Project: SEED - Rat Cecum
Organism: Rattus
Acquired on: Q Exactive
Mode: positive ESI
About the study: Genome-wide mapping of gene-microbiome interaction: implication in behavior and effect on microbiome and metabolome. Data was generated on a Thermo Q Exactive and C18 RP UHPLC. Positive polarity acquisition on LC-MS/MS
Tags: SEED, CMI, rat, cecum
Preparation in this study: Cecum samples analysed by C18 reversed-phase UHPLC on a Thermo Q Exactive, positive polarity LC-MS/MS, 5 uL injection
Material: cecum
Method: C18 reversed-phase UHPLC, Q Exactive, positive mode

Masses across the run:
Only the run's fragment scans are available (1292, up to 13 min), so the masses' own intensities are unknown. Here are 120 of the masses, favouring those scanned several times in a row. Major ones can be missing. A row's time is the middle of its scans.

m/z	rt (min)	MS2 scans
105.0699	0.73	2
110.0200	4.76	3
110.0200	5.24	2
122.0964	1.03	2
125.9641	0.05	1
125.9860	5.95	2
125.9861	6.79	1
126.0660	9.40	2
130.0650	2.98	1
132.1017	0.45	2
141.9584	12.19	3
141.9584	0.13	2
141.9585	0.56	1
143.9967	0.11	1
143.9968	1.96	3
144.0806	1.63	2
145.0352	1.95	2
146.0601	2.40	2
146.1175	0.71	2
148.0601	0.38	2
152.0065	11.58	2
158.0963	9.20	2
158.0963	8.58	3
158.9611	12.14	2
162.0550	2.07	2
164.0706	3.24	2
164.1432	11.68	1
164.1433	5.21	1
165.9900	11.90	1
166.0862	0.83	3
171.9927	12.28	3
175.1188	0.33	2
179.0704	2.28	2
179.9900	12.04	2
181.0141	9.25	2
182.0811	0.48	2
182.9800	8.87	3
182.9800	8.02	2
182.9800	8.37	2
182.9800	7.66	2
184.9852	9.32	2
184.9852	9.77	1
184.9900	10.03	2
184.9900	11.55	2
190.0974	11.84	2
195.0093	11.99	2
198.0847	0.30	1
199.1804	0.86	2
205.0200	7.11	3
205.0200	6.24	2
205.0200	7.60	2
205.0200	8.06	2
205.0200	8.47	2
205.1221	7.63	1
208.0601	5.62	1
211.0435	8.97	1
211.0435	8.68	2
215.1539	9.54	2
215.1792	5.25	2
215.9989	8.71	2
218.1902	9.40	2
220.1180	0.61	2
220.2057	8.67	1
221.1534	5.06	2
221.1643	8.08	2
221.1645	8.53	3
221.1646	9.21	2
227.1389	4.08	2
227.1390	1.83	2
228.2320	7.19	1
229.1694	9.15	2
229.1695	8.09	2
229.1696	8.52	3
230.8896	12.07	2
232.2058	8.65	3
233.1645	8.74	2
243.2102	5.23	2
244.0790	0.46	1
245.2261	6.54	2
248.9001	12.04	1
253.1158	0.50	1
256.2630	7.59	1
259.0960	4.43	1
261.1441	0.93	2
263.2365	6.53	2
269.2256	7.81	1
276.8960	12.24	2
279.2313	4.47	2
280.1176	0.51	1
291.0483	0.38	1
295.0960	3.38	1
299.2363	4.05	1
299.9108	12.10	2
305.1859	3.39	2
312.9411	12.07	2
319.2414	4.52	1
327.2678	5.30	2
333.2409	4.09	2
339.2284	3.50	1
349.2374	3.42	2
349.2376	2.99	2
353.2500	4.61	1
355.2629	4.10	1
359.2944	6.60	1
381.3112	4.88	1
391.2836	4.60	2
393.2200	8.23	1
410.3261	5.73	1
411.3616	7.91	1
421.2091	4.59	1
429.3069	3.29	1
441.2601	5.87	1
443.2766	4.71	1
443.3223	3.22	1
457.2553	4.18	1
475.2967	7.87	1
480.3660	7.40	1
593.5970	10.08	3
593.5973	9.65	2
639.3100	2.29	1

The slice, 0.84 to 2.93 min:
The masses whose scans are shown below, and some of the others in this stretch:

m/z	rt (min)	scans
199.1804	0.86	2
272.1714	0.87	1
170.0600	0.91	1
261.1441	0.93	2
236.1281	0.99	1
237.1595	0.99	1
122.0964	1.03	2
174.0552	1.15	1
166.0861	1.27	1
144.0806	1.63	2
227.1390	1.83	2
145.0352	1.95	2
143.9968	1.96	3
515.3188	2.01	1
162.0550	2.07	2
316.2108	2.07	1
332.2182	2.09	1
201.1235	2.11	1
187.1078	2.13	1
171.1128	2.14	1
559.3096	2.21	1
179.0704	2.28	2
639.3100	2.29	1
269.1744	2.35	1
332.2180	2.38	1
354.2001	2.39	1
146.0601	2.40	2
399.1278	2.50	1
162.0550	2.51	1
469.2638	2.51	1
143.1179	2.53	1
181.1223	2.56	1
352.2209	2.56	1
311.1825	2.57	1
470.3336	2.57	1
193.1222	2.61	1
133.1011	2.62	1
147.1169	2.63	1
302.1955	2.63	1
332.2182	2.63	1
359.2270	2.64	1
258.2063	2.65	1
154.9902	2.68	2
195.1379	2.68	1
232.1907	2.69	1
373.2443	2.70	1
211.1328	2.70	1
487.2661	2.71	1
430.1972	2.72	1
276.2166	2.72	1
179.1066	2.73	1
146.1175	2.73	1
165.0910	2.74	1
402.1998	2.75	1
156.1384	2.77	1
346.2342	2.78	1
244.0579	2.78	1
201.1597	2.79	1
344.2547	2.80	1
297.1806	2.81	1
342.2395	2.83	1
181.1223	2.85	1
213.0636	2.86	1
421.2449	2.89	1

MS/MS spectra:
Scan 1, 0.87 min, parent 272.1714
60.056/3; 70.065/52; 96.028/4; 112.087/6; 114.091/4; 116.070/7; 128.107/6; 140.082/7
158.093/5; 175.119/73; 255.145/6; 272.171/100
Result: Tentatively Prolylarginine, N=C(N)NCCCC(NC(=O)C1CCCN1)C(=O)O or a related isomer (C11H21N5O3, [M+H]+). Confidence 0.61. Likely class: Carboxylic acids and derivatives.
Peak formulas, by exact mass: 272.171 precursor | 255.145 C11H19N4O3+ loss of NH3 | 175.119 C6H15N4O2+ loss of C5H7NO | 158.093 C6H12N3O2+ | 140.082 C6H10N3O+ | 128.107 C7H14NO+ | 116.070 C5H10NO2+ | 114.091 C6H12NO+ | 112.087 C5H10N3+ | 70.065 C4H8N+

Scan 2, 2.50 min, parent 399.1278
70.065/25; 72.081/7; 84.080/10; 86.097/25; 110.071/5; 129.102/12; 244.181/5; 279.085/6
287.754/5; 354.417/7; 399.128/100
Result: [M+Na]+ of C17H20N4O6, probably Riboflavin, Cc1cc2nc3c(=O)[nH]c(=O)nc-3n(CC(O)C(O)C(O)CO)c2cc1C. Confidence 0.81. Likely class: Pteridines and derivatives.
Peak formulas, by exact mass: 399.128 precursor | 129.102 C6H13N2O+ | 110.071 C5H8N3+ | 86.097 C5H12N+ | 84.080 C5H10N+ | 72.081 C4H10N+ | 70.065 C4H8N+
Ranked candidates for C17H20N4O6 [M+Na]+: Riboflavin, Cc1cc2nc3c(=O)[nH]c(=O)nc-3n(CC(O)C(O)C(O)CO)c2cc1C (0.81) | other (0.19)

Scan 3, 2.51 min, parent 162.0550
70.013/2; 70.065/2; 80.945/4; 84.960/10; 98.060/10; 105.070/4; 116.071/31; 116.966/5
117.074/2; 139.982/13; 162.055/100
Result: Tentative composition C9H8NO2+. A better scan would help confirm this.

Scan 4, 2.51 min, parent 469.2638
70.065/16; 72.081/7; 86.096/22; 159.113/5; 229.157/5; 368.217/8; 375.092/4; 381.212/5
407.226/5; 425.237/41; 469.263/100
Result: Tentative composition C20H38N4NaO7+. This ion alone may not settle the call. Confidence 0.85.
Peak formulas, by exact mass: 469.263 precursor | 425.237 C18H34N4NaO6+ loss of C2H4O | 407.226 C18H32N4NaO5+ loss of C2H6O2 | 381.212 C18H29N4O5+ | 368.217 C18H30N3O5+ | 229.157 C14H19N3+• | 86.096 C5H12N+ | 72.081 C4H10N+ | 70.065 C4H8N+

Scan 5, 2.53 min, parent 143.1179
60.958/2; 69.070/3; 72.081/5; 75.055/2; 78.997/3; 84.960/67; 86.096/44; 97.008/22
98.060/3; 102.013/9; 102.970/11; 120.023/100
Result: Likely formula C7H14N2O ([M+H]+, ion C7H15N2O+). Much of the strong signal is not assigned to this ion.

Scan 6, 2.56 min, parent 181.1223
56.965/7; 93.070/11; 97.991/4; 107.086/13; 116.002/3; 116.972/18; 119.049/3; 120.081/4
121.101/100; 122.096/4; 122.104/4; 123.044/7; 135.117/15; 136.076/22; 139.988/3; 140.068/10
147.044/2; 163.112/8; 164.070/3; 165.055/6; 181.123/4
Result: Likely formula C11H16O2 ([M+H]+, ion C11H17O2+). Confidence 0.81.
Peak formulas, by exact mass: 181.123 precursor | 163.112 C11H15O+ loss of H2O | 135.117 C10H15+ loss of CH2O2 | 123.044 C7H7O2+ loss of C4H10 | 121.101 C9H13+ loss of C2H4O2 | 107.086 C8H11+ loss of C3H6O2 | 93.070 C7H9+ loss of C4H8O2
Ranked candidates for C11H16O2 [M+H]+: Dihydroactinidiolide, CC1(C)CCCC2(C)OC(=O)C=C12 (0.29) | 5,6,7a-trimethyl-3,3a,4,7-tetrahydro-1-benzofuran-2-one, CC1=C(C)CC2(C)OC(=O)CC2C1 (0.08) | O=C1CC2CCCC3CCCC32O1 (0.05) | 6,6,8-trimethyl-2-oxabicyclo[3.3.1]non-7-en-3-one, CC1=CC(C)(C)C2CC(=O)OC1C2 (0.04) | 7-oxatricyclo[4.3.3.01,6]dodecan-8-one, O=C1CC23CCCCC2(CCC3)O1 (0.03) | other (0.51)

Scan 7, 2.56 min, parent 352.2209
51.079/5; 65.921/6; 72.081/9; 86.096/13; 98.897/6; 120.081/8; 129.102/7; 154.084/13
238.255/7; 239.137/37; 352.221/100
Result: Tentative composition C16H31N3NaO4+. Confidence 0.69.
Peak formulas, by exact mass: 352.221 precursor | 239.137 C10H20N2NaO3+ | 154.084 C6H13NNaO2+ | 129.102 C6H13N2O+ | 120.081 C8H10N+ | 86.096 C5H12N+ | 72.081 C4H10N+

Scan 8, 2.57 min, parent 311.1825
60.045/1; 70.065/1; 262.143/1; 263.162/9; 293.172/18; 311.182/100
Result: Tentative composition C15H28NaO5+. Confidence 0.51.
Peak formulas, by exact mass: 311.182 precursor | 293.172 C15H26NaO4+ loss of H2O | 263.162 C14H24NaO3+ loss of CH4O2

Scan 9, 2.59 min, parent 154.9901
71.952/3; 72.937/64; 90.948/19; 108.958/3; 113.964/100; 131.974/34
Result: Reads as inorganic or metal-containing ion. Confidence 0.80.

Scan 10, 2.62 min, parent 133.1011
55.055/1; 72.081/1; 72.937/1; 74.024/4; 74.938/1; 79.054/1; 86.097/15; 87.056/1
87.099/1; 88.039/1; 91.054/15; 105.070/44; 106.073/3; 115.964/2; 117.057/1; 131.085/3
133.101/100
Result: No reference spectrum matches. No confident formula. Precursor loses C2H4 to 105.070, C3H6 to 91.054. Fragments with one fitting formula: 131.085 C10H11+, 105.070 C8H9+, 91.054 C7H7+.

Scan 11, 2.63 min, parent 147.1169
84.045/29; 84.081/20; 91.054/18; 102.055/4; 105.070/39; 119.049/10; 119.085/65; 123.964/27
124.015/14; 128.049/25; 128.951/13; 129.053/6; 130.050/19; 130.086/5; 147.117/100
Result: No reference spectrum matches. No confident formula. Precursor loses C2H4 to 119.085, C3H6 to 105.070, C4H8 to 91.054. Fragments with one fitting formula: 119.085 C9H11+, 105.070 C8H9+, 91.054 C7H7+.

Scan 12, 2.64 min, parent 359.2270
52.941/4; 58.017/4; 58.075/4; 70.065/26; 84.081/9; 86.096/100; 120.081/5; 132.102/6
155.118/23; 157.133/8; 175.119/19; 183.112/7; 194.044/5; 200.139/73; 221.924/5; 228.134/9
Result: Tentatively Asn-Ile-Leu, CCC(C)C(NC(=O)C(N)CC(N)=O)C(=O)NC(CC(C)C)C(=O)O or a related isomer (C16H30N4O5, [M+H]+). Confidence 0.51. Likely class: Polypeptides.
Peak formulas, by exact mass: 228.134 C10H18N3O3+ | 200.139 C9H18N3O2+ | 194.044 C9H8NO4+ | 183.112 C9H15N2O2+ | 175.119 C6H15N4O2+ | 157.133 C8H17N2O+ | 155.118 C8H15N2O+ | 132.102 C6H14NO2+ | 120.081 C8H10N+ | 86.096 C5H12N+ | 84.081 C5H10N+ | 70.065 C4H8N+

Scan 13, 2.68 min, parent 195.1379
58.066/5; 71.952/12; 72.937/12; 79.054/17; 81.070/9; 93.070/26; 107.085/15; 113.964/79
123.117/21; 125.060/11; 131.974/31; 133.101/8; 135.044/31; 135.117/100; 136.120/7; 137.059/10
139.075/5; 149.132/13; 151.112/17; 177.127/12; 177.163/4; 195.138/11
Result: Likely formula C12H18O2 ([M+H]+, ion C12H19O2+). Confidence 0.77.
Peak formulas, by exact mass: 195.138 precursor | 177.127 C12H17O+ loss of H2O | 151.112 C10H15O+ loss of C2H4O | 149.132 C11H17+ loss of CH2O2 | 139.075 C8H11O2+ loss of C4H8 | 137.059 C8H9O2+ loss of C4H10 | 135.117 C10H15+ loss of C2H4O2 | 133.101 C10H13+ loss of C2H6O2 | 125.060 C7H9O2+ loss of C5H10 | 123.117 C9H15+ loss of C3H4O2 | 107.085 C8H11+ loss of C4H8O2 | 93.070 C7H9+ | 81.070 C6H9+ | 79.054 C6H7+
Ranked candidates for C12H18O2 [M+H]+: C=C(C)C1CC=C(C)C(OC(C)=O)C1 (0.41) | other (0.59)

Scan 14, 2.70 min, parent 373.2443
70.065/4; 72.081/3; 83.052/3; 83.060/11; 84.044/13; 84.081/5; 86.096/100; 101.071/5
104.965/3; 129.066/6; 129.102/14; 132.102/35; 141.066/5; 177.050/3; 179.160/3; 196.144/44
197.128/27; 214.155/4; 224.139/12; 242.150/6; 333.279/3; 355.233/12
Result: Likely formula C17H32N4O5 ([M+H]+, ion C17H33N4O5+). Confidence 0.98.
Peak formulas, by exact mass: 355.233 C17H31N4O4+ loss of H2O | 242.150 C11H20N3O3+ | 224.139 C11H18N3O2+ | 214.155 C10H20N3O2+ | 197.128 C10H17N2O2+ | 196.144 C10H18N3O+ | 141.066 C6H9N2O2+ | 132.102 C6H14NO2+ | 129.102 C6H13N2O+ | 129.066 C5H9N2O2+ | 101.071 C4H9N2O+ | 86.096 C5H12N+ | 84.081 C5H10N+ | 84.044 C4H6NO+ | 83.060 C4H7N2+
Ranked candidates for C17H32N4O5 [M+H]+: Gln-Ile-Leu, CCC(C)C(NC(=O)C(N)CCC(N)=O)C(=O)NC(CC(C)C)C(=O)O (0.08) | Gln-Leu-Ile, CCC(C)C(NC(=O)C(CC(C)C)NC(=O)C(N)CCC(N)=O)C(=O)O (0.05) | Gln-Leu-Leu, CC(C)CC(NC(=O)C(CC(C)C)NC(=O)C(N)CCC(N)=O)C(=O)O (0.05) | other (0.82)

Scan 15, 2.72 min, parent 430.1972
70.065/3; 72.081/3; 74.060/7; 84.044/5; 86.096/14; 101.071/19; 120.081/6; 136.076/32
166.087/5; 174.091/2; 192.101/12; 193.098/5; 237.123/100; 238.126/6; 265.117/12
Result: [M+H]+ of C22H27N3O6; probably Thr-Tyr-Phe, CC(O)C(N)C(=O)NC(Cc1ccc(O)cc1)C(=O)NC(Cc1ccccc1)C(=O)O or a near isomer. Confidence 0.74.
Peak formulas, by exact mass: 237.123 C12H17N2O3+ | 193.098 C10H13N2O2+ | 192.101 C11H14NO2+ | 166.087 C9H12NO2+ | 136.076 C8H10NO+ | 120.081 C8H10N+ | 101.071 C4H9N2O+ | 86.096 C5H12N+ | 84.044 C4H6NO+ | 74.060 C3H8NO+

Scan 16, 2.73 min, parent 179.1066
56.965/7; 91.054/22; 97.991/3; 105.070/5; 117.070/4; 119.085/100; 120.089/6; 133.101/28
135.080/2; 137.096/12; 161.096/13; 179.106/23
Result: Likely formula C11H14O2 ([M+H]+, ion C11H15O2+). Confidence 0.78.
Peak formulas, by exact mass: 179.106 precursor | 161.096 C11H13O+ loss of H2O | 137.096 C9H13O+ loss of C2H2O | 133.101 C10H13+ loss of CH2O2 | 119.085 C9H11+ loss of C2H4O2 | 105.070 C8H9+ loss of C3H6O2 | 91.054 C7H7+ loss of C4H8O2

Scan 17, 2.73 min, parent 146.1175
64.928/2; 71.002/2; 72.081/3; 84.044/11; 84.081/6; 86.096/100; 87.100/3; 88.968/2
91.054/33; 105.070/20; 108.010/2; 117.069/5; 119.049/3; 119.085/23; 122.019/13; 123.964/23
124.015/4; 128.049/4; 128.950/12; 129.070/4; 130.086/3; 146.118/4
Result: Composition C7H16NO2+; not identified further.

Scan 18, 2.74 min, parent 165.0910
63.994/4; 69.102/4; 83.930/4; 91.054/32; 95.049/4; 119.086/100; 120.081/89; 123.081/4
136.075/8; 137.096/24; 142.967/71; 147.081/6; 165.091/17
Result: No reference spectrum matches. No confident formula. Precursor loses CO to 137.096, CH2O2 to 119.086. Fragments with one fitting formula: 137.096 C9H13O+, 136.075 C8H10NO+, 120.081 C8H10N+, 119.086 C9H11+, 91.054 C7H7+.

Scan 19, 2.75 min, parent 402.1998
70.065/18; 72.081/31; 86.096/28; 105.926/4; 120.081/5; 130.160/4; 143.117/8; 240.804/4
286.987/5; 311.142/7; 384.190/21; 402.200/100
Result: Likely formula C19H29N3O5 ([M+Na]+, ion C19H29N3NaO5+). This ion alone may not settle the call. Confidence 0.74.
Peak formulas, by exact mass: 402.200 precursor | 384.190 C19H27N3NaO4+ loss of H2O | 143.117 C7H15N2O+ | 120.081 C8H10N+ | 86.096 C5H12N+ | 72.081 C4H10N+ | 70.065 C4H8N+

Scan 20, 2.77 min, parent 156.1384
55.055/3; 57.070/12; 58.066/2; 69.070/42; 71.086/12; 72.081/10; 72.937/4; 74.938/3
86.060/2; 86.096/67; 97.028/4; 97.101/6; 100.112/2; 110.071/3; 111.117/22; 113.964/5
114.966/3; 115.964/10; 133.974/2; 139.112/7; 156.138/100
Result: Tentatively the lipid FA 9:1 amide (C9H17NO, [M+H]+). Confidence 0.52.
Peak formulas, by exact mass: 156.138 precursor | 139.112 C9H15O+ loss of NH3 | 111.117 C8H15+ loss of CH3NO | 97.101 C7H13+ loss of C2H5NO | 86.096 C5H12N+ loss of C4H6O | 72.081 C4H10N+ loss of C5H8O | 71.086 C5H11+ loss of C4H7NO | 69.070 C5H9+ loss of C4H9NO | 57.070 C4H9+ loss of C5H9NO | 55.055 C4H7+

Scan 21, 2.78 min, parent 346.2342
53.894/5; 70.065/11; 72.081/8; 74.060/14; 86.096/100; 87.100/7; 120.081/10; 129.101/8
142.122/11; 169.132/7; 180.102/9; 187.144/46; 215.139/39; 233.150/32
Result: Likely formula C16H31N3O5 ([M+H]+, ion C16H32N3O5+). Confidence 0.96. Likely class: Polypeptides.
Peak formulas, by exact mass: 233.150 C10H21N2O4+ | 215.139 C10H19N2O3+ | 187.144 C9H19N2O2+ | 180.102 C10H14NO2+ | 142.122 C8H16NO+ | 129.101 C6H13N2O+ | 120.081 C8H10N+ | 86.096 C5H12N+ | 74.060 C3H8NO+ | 72.081 C4H10N+ | 70.065 C4H8N+
Ranked candidates for C16H31N3O5 [M+H]+: Thr-Ile-Ile, CCC(C)C(NC(=O)C(NC(=O)C(N)C(C)O)C(C)CC)C(=O)O (0.13) | Thr-Ile-Leu, CCC(C)C(NC(=O)C(N)C(C)O)C(=O)NC(CC(C)C)C(=O)O (0.07) | Thr-Leu-Ile, CCC(C)C(NC(=O)C(CC(C)C)NC(=O)C(N)C(C)O)C(=O)O (0.05) | other (0.75)

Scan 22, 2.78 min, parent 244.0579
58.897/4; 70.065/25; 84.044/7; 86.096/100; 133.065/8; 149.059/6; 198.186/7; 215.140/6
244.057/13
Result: Composition C11H11NNaO4+; not identified further. This ion alone may not settle the call. Much of the strong signal is not assigned to this ion.

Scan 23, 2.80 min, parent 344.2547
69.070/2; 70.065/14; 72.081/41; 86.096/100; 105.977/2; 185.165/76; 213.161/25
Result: Likely formula C17H33N3O4 ([M+H]+, ion C17H34N3O4+). Confidence 0.99. Likely class: Polypeptides.
Peak formulas, by exact mass: 213.161 C11H21N2O2+ | 185.165 C10H21N2O+ | 86.096 C5H12N+ | 72.081 C4H10N+ | 70.065 C4H8N+
Ranked candidates for C17H33N3O4 [M+H]+: Val-Ile-Ile, CCC(C)C(NC(=O)C(NC(=O)C(N)C(C)C)C(C)CC)C(=O)O (0.06) | Val-Ile-Leu, CCC(C)C(NC(=O)C(N)C(C)C)C(=O)NC(CC(C)C)C(=O)O (0.04) | Val-Leu-Ile, CCC(C)C(NC(=O)C(CC(C)C)NC(=O)C(N)C(C)C)C(=O)O (0.03) | other (0.87)

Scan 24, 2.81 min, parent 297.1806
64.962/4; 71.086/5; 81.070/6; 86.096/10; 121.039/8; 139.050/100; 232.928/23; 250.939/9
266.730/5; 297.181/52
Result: Likely formula C15H24N2O4 ([M+H]+, ion C15H25N2O4+). A better scan would help confirm this. Confidence 0.76.
Peak formulas, by exact mass: 297.181 precursor | 139.050 C6H7N2O2+ | 121.039 C6H5N2O+ | 86.096 C5H12N+ | 81.070 C6H9+ | 71.086 C5H11+
Ranked candidates for C15H24N2O4 [M+H]+: CCOC(=O)c1cnn(C)c1COC1CCCC(OC)C1 (0.10) | other (0.90)

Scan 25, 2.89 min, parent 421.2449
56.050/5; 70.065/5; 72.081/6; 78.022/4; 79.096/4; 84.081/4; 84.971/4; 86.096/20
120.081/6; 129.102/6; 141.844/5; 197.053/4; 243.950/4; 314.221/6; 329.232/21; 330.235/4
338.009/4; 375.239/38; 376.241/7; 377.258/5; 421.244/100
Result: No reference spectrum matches. No confident formula. Precursor loses CH2O2 to 375.239. Fragments with one fitting formula: 129.102 C6H13N2O+, 86.096 C5H12N+, 84.081 C5H10N+, 72.081 C4H10N+, 70.065 C4H8N+, 56.050 C3H6N+.

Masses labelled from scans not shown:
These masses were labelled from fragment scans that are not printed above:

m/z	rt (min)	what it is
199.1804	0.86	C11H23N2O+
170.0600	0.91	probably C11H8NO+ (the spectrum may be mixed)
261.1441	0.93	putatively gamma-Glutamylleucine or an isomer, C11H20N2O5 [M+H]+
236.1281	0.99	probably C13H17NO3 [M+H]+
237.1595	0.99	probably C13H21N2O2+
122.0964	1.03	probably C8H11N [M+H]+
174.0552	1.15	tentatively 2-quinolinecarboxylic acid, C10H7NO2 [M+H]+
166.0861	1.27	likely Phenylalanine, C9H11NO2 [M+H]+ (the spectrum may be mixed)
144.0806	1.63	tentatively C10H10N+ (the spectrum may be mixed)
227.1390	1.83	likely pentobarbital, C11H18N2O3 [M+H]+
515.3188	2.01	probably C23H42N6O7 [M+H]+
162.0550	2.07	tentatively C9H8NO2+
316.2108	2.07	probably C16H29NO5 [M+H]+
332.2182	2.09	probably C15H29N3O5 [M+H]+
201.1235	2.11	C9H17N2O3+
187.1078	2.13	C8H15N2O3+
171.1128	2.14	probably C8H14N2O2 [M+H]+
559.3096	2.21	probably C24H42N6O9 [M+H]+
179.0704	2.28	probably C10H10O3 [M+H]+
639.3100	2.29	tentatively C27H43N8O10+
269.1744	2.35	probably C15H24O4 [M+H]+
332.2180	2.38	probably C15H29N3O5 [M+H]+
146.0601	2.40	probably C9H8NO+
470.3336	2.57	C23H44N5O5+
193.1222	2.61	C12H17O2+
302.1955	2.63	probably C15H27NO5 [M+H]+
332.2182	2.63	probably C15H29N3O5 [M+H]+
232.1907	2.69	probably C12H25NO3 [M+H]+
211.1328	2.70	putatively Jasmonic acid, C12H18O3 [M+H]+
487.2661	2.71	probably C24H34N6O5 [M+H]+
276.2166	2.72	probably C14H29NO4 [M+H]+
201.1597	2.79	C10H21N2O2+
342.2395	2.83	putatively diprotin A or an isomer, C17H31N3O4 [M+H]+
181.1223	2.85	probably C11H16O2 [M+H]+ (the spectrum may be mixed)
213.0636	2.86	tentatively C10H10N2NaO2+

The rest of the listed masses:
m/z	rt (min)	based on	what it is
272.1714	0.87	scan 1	tentatively Prolylarginine or an isomer, C11H21N5O3 [M+H]+
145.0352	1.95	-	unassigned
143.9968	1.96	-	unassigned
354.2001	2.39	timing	probably [M+Na]+ of the molecule that gives 332.2180 (C15H29N3O5)
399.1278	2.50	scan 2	likely Riboflavin, C17H20N4O6 [M+Na]+
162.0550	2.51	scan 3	tentatively C9H8NO2+
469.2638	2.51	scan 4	tentatively C20H38N4NaO7+
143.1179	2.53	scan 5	probably C7H14N2O [M+H]+ (the spectrum may be mixed)
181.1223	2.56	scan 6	probably C11H16O2 [M+H]+
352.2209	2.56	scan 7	tentatively C16H31N3NaO4+
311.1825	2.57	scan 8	tentatively C15H28NaO5+
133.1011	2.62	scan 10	unassigned
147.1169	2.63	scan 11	unassigned
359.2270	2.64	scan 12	tentatively Asn-Ile-Leu or an isomer, C16H30N4O5 [M+H]+
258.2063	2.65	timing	probably [M+H-H2O]+ of the molecule that gives 276.2166 (C14H29NO4)
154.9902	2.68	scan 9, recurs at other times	probably an inorganic or metal-containing ion (perhaps background, or a peak's tail)
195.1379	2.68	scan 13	probably C12H18O2 [M+H]+
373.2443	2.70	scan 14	probably C17H32N4O5 [M+H]+
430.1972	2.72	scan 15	likely Thr-Tyr-Phe or an isomer, C22H27N3O6 [M+H]+
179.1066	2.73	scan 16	probably C11H14O2 [M+H]+
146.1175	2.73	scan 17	probably C7H16NO2+
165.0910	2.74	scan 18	unassigned
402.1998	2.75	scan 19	probably C19H29N3O5 [M+Na]+
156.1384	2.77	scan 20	tentatively FA 9:1 amide, C9H17NO [M+H]+
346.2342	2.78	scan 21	probably C16H31N3O5 [M+H]+
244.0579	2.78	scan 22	probably C11H11NNaO4+ (the spectrum may be mixed)
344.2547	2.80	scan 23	probably C17H33N3O4 [M+H]+
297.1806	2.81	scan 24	probably C15H24N2O4 [M+H]+
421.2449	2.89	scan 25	unassigned

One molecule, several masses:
- At 2.38 min, 2 masses probably come from one molecule, C15H29N3O5: 332.2180 [M+H]+ and 354.2001 [M+Na]+.
- At 2.72 min, 2 masses probably come from one molecule, C14H29NO4: 276.2166 [M+H]+ and 258.2063 [M+H-H2O]+.